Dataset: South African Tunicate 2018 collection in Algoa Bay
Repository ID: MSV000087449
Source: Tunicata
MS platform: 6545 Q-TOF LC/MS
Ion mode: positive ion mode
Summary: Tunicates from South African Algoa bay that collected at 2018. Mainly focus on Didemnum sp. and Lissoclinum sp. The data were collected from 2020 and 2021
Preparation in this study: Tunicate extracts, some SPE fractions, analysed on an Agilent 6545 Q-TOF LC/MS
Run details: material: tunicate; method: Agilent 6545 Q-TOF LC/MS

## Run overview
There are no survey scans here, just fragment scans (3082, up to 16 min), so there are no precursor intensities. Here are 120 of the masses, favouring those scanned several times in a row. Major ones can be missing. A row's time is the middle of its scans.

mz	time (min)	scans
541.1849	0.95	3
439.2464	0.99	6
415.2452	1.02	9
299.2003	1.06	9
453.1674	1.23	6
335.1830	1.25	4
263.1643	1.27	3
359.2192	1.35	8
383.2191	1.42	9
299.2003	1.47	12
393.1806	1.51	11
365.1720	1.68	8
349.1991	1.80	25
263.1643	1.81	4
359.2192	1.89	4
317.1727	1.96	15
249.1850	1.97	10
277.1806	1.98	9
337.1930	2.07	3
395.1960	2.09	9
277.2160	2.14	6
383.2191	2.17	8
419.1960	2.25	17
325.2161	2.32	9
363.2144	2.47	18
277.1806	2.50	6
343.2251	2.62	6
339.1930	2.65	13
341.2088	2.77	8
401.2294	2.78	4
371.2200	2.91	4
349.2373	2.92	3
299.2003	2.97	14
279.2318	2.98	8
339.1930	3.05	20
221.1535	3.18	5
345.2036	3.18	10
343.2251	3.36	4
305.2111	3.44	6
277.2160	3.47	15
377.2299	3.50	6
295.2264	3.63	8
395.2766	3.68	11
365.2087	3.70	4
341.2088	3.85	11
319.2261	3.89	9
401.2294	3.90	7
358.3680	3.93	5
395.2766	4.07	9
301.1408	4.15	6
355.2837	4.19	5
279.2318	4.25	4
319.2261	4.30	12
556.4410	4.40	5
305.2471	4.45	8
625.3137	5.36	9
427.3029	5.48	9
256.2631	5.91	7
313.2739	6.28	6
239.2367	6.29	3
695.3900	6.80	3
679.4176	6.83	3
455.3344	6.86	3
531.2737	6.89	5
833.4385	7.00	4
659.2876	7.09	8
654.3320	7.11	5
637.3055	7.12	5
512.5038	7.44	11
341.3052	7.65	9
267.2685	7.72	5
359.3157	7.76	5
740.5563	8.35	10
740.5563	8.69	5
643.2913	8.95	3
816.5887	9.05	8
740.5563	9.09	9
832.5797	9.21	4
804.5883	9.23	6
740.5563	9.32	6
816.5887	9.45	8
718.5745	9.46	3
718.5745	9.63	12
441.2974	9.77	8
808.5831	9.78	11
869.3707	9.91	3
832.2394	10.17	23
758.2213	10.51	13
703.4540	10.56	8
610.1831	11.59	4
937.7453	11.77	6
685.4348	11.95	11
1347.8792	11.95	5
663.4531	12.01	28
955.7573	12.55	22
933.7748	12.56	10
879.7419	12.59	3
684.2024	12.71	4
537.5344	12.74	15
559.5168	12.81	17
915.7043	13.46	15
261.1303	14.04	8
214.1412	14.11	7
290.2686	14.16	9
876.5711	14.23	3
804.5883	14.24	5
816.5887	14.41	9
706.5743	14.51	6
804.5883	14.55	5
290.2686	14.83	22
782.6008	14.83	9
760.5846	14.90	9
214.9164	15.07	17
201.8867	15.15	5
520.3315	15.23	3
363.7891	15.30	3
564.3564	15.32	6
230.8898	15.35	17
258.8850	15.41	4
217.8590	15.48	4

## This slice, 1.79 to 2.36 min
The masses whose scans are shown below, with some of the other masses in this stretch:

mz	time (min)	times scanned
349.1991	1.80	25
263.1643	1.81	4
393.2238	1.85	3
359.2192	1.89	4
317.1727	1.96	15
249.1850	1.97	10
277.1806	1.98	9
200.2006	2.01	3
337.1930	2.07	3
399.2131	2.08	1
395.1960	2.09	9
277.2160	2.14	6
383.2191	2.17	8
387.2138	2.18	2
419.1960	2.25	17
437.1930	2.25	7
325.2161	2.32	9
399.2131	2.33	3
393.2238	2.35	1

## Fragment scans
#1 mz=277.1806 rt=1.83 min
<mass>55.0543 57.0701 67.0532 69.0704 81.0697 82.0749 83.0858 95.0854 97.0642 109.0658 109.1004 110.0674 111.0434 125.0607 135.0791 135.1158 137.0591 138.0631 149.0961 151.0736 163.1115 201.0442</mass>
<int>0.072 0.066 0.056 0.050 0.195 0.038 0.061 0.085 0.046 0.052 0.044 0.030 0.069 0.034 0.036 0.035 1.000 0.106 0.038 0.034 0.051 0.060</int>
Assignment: The ion is C17H25O3+.
Peaks: 163.1115 C11H15O+ | 137.0591 C8H9O2+ | 111.0434 C6H7O2+ | 109.1004 C8H13+ | 97.0642 C6H9O+ | 95.0854 C7H11+ | 83.0858 C6H11+ | 81.0697 C6H9+ | 69.0704 C5H9+ | 67.0532 C5H7+ | 57.0701 C4H9+ | 55.0543 C4H7+

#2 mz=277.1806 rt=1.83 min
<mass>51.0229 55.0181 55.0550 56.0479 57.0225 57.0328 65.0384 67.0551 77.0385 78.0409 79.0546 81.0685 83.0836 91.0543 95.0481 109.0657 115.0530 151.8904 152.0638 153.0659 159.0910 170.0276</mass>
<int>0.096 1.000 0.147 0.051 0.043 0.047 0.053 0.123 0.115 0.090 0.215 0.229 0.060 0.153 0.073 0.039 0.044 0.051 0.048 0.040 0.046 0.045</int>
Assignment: C17H25O3+; most likely C17H24O3 as [M+H]+. No structure assigned.
Peaks: 95.0481 C6H7O+ | 91.0543 C7H7+ | 79.0546 C6H7+ | 77.0385 C6H5+ | 67.0551 C5H7+ | 65.0384 C5H5+ | 57.0328 C3H5O+ | 55.0550 C4H7+ | 55.0181 C3H3O+ | 51.0229 C4H3+

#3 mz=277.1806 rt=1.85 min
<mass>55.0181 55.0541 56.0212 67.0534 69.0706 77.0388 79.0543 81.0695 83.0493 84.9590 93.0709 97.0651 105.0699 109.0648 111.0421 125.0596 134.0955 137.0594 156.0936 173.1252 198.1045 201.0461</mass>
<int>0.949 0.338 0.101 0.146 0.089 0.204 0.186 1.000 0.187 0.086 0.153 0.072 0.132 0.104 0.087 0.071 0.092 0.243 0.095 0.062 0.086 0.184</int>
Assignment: The ion is C17H25O3+.
Peaks: 137.0594 C8H9O2+ | 125.0596 C7H9O2+ | 109.0648 C7H9O+ | 105.0699 C8H9+ | 97.0651 C6H9O+ | 83.0493 C5H7O+ | 81.0695 C6H9+ | 79.0543 C6H7+ | 77.0388 C6H5+ | 69.0706 C5H9+ | 67.0534 C5H7+ | 55.0541 C4H7+ | 55.0181 C3H3O+

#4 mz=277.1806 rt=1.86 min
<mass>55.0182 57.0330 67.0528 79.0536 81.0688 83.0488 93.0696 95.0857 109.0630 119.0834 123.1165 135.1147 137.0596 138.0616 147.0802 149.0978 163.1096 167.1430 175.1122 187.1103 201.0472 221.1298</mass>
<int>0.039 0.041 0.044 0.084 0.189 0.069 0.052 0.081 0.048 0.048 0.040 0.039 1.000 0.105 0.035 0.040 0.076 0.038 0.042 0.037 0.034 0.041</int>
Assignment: The ion is C17H25O3+.
Peaks: 175.1122 C12H15O+ | 137.0596 C8H9O2+ | 123.1165 C9H15+ | 95.0857 C7H11+ | 93.0696 C7H9+ | 83.0488 C5H7O+ | 81.0688 C6H9+ | 79.0536 C6H7+ | 57.0330 C3H5O+

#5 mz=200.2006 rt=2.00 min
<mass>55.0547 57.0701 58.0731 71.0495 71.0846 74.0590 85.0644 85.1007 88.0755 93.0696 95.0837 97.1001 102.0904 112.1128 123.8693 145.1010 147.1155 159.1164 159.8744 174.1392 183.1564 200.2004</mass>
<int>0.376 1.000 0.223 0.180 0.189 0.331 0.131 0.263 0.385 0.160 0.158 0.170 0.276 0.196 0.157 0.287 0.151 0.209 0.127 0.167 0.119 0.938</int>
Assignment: C12H26NO+; most likely C12H25NO as [M+H]+. No structure assigned.
Structure candidates for C12H25NO [M+H]+, most likely first: Dodecanamide, CCCCCCCCCCCC(N)=O, p=46% | none of these, p=54%
Peaks: 200.2004 C12H26NO+ precursor | 112.1128 C7H14N+ (C5H12O lost) | 102.0904 C5H12NO+ (C7H14 lost) | 93.0696 C7H9+ | 88.0755 C4H10NO+ | 85.1007 C6H13+ | 85.0644 C5H9O+ | 71.0846 C5H11+ | 71.0495 C4H7O+ | 57.0701 C4H9+ | 55.0547 C4H7+

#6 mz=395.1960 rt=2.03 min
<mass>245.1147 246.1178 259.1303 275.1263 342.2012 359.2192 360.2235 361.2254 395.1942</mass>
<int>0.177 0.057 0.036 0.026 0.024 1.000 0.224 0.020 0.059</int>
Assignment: C20H33ClNaO4+; most likely C20H33ClO4 as [M+Na]+. No structure assigned.
Peaks: 395.1942 C20H33ClNaO4+ precursor | 359.2192 C20H32NaO4+ (HCl lost) | 245.1147 C13H18NaO3+

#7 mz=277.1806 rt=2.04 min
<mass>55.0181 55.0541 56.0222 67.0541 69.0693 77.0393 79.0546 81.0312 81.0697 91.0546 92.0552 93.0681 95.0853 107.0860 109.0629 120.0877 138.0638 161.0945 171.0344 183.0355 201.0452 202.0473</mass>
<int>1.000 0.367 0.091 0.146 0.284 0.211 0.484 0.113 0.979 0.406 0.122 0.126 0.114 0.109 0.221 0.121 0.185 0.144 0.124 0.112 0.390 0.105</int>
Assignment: The ion is C17H25O3+.
Peaks: 107.0860 C8H11+ | 95.0853 C7H11+ | 91.0546 C7H7+ | 81.0697 C6H9+ | 79.0546 C6H7+ | 77.0393 C6H5+ | 69.0693 C5H9+ | 67.0541 C5H7+ | 55.0541 C4H7+ | 55.0181 C3H3O+

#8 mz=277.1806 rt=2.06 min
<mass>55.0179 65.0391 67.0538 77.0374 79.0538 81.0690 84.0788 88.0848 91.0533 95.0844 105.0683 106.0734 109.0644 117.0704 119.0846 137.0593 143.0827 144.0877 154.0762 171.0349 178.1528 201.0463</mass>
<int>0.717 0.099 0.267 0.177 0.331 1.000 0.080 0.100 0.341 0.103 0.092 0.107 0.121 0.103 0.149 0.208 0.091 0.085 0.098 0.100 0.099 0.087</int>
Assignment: The ion is C17H25O3+.
Peaks: 137.0593 C8H9O2+ | 119.0846 C9H11+ | 117.0704 C9H9+ | 109.0644 C7H9O+ | 91.0533 C7H7+ | 81.0690 C6H9+ | 79.0538 C6H7+ | 67.0538 C5H7+ | 65.0391 C5H5+ | 55.0179 C3H3O+

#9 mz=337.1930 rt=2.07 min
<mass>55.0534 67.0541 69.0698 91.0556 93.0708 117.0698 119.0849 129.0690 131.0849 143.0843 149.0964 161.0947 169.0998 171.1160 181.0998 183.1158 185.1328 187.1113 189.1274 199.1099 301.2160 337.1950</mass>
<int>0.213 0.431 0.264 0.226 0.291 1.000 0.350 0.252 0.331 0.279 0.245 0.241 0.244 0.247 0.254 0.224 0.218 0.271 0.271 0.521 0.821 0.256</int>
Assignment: Precursor loses HCl to 301.2160. By mass alone: 171.1160 C13H15+, 149.0964 C10H13O+, 131.0849 C10H11+, 129.0690 C10H9+, 119.0849 C9H11+, 117.0698 C9H9+, 69.0698 C5H9+, 67.0541 C5H7+, 55.0534 C4H7+. No confident formula. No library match.

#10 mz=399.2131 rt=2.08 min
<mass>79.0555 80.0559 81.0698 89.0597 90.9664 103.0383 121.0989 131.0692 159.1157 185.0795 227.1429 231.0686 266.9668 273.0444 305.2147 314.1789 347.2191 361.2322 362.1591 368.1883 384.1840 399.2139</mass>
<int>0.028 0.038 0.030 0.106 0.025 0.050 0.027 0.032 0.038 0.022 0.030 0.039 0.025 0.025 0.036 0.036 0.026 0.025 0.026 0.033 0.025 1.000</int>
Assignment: By mass alone: 103.0383 C4H7O3+, 89.0597 C4H9O2+, 81.0698 C6H9+. Commonly read as 89.0597 (polyethylene glycol unit), though other structures fit. No confident formula. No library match.

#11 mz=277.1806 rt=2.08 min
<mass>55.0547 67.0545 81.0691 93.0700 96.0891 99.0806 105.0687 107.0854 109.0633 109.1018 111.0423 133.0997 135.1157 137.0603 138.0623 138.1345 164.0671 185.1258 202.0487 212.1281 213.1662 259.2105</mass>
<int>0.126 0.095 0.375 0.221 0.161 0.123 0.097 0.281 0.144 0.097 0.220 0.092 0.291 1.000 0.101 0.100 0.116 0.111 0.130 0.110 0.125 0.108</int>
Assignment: The ion is C17H25O3+.
Peaks: 137.0603 C8H9O2+ | 109.1018 C8H13+ | 107.0854 C8H11+ | 99.0806 C6H11O+ | 93.0700 C7H9+ | 81.0691 C6H9+ | 67.0545 C5H7+ | 55.0547 C4H7+

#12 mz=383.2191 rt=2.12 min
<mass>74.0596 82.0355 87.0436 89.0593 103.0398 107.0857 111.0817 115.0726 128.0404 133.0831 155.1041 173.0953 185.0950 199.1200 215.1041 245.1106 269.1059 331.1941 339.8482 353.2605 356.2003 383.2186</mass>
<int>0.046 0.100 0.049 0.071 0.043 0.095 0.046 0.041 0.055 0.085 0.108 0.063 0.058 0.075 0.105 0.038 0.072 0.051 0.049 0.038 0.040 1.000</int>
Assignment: Best ion formula, uncertain: C22H32NaO4+.

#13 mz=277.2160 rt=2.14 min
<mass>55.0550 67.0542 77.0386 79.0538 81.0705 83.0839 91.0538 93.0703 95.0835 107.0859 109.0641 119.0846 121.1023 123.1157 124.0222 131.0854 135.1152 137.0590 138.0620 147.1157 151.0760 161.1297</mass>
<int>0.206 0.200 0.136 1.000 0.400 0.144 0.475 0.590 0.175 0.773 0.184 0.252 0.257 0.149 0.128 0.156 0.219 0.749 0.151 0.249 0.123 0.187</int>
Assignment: The ion is C18H29O2+. This scan alone may not settle the call.
Peaks: 151.0760 C9H11O2+ | 147.1157 C11H15+ | 137.0590 C8H9O2+ | 131.0854 C10H11+ | 119.0846 C9H11+ | 109.0641 C7H9O+ | 107.0859 C8H11+ | 93.0703 C7H9+ | 91.0538 C7H7+ | 81.0705 C6H9+ | 79.0538 C6H7+ | 77.0386 C6H5+ | 67.0542 C5H7+ | 55.0550 C4H7+

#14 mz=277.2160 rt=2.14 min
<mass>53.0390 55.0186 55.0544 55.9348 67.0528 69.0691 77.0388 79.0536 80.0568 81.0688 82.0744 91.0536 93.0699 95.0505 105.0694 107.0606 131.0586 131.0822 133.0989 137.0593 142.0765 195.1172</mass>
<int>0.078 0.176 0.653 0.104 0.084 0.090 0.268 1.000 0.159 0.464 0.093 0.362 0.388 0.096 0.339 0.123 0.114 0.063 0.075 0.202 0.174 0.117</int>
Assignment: The ion is C18H29O2+.
Peaks: 137.0593 C8H9O2+ | 105.0694 C8H9+ | 93.0699 C7H9+ | 91.0536 C7H7+ | 81.0688 C6H9+ | 79.0536 C6H7+ | 77.0388 C6H5+ | 69.0691 C5H9+ | 55.0544 C4H7+ | 55.0186 C3H3O+ | 53.0390 C4H5+

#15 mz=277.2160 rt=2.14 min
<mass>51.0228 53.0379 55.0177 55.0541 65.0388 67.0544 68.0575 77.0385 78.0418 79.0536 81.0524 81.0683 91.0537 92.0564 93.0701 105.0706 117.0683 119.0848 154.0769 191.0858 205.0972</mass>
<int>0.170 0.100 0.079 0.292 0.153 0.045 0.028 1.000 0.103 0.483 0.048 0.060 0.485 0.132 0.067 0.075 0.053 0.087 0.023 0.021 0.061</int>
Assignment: C18H29O2+; most likely C18H28O2 as [M+H]+. No structure assigned. Class: Fatty Acyls.
Peaks: 119.0848 C9H11+ | 105.0706 C8H9+ | 93.0701 C7H9+ | 91.0537 C7H7+ | 79.0536 C6H7+ | 77.0385 C6H5+ | 67.0544 C5H7+ | 65.0388 C5H5+ | 55.0541 C4H7+ | 55.0177 C3H3O+ | 53.0379 C4H5+ | 51.0228 C4H3+

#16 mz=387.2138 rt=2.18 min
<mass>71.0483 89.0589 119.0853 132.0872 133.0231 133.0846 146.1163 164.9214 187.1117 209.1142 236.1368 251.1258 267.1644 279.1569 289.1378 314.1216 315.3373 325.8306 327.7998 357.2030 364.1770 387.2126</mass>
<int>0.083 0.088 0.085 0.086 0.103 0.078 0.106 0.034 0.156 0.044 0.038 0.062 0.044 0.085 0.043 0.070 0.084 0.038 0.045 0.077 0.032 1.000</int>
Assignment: Best ion formula, uncertain: C21H32NaO5+.

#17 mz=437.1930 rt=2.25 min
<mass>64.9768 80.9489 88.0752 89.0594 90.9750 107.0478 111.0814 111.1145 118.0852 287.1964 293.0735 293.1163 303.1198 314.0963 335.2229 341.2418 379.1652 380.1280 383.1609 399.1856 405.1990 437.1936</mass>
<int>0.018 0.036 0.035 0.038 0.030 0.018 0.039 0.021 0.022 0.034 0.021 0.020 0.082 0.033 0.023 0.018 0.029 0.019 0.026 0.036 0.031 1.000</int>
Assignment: Best ion formula, uncertain: C24H30NaO6+. This scan alone may not settle the call.

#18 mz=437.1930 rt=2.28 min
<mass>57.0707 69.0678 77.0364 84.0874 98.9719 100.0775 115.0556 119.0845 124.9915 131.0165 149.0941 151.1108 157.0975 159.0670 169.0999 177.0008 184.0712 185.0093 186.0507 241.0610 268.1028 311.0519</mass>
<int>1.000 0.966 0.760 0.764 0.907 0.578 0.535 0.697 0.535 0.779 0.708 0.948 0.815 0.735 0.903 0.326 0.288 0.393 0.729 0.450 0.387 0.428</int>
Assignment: Best ion formula, uncertain: C24H30NaO6+. This scan alone may not settle the call.

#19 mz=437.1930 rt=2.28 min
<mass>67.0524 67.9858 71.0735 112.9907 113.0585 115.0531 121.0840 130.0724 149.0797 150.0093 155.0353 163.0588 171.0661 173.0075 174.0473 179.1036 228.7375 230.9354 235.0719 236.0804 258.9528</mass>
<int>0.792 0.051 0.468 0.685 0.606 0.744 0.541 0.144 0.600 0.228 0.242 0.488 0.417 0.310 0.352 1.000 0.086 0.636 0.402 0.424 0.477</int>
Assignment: Best ion formula, uncertain: C24H30NaO6+. This scan alone may not settle the call.

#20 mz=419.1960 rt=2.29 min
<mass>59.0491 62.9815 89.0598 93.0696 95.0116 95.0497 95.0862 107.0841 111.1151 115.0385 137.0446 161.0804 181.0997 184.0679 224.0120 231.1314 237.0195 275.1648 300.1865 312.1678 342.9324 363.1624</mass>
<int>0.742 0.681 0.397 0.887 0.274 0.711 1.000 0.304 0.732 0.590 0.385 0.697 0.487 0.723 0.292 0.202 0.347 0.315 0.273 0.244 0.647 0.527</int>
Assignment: By mass alone: 115.0385 C5H7O3+, 95.0862 C7H11+, 95.0497 C6H7O+, 93.0696 C7H9+, 89.0598 C4H9O2+, 59.0491 C3H7O+. Commonly read as 89.0598 (polyethylene glycol unit), though other structures fit. No confident formula. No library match.

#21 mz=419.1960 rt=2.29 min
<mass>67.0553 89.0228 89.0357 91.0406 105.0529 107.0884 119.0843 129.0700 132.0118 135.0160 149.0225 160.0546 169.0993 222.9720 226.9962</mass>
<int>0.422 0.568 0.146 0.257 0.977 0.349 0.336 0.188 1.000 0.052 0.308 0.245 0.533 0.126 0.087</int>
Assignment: By mass alone: 129.0700 C10H9+, 89.0228 C3H5O3+. No confident formula. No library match.

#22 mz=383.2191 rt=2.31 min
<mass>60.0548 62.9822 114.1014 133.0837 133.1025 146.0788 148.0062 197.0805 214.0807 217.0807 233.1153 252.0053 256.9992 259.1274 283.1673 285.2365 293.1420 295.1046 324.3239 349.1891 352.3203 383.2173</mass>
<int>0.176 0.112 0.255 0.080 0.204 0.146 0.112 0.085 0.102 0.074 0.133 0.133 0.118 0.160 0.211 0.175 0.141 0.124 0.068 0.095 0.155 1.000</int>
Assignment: Best ion formula, uncertain: C22H32NaO4+. This scan alone may not settle the call. Some main peaks are unassigned, so the spectrum may be mixed.

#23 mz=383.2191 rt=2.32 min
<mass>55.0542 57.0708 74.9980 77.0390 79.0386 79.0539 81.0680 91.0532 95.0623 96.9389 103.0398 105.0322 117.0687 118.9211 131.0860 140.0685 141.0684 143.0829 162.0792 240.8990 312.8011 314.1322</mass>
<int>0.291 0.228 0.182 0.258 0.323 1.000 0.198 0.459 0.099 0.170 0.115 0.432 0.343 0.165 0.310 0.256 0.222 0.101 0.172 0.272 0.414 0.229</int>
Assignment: Best ion formula, uncertain: C22H32NaO4+.
Peaks: 131.0860 C10H11+ | 103.0398 C4H7O3+ | 91.0532 C7H7+ | 79.0539 C6H7+ | 79.0386 C2H7O3+ | 77.0390 C6H5+ | 57.0708 C4H9+ | 55.0542 C4H7+

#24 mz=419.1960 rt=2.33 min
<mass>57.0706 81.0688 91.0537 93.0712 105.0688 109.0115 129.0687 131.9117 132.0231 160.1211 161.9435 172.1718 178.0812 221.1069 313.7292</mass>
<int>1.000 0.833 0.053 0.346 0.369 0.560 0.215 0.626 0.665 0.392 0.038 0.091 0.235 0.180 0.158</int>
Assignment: By mass alone: 91.0537 C7H7+, 57.0706 C4H9+. No confident formula. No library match.

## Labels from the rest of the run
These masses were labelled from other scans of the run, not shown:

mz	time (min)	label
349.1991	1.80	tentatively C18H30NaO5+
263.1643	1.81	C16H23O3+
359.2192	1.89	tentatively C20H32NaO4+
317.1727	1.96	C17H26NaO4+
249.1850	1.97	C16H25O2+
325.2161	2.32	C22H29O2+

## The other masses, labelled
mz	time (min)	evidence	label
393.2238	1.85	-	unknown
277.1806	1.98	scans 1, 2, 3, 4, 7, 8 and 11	probably C17H24O3 [M+H]+
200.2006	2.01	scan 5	probably C12H25NO [M+H]+
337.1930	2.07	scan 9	unknown
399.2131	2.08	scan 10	unknown
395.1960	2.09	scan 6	probably C20H33ClO4 [M+Na]+
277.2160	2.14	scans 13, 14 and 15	probably C18H28O2 [M+H]+
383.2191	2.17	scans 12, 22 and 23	tentatively C22H32NaO4+
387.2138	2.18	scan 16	tentatively C21H32NaO5+
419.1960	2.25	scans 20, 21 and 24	unknown
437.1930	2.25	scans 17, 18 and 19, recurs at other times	tentatively C24H30NaO6+ (perhaps background, or a peak's tail)
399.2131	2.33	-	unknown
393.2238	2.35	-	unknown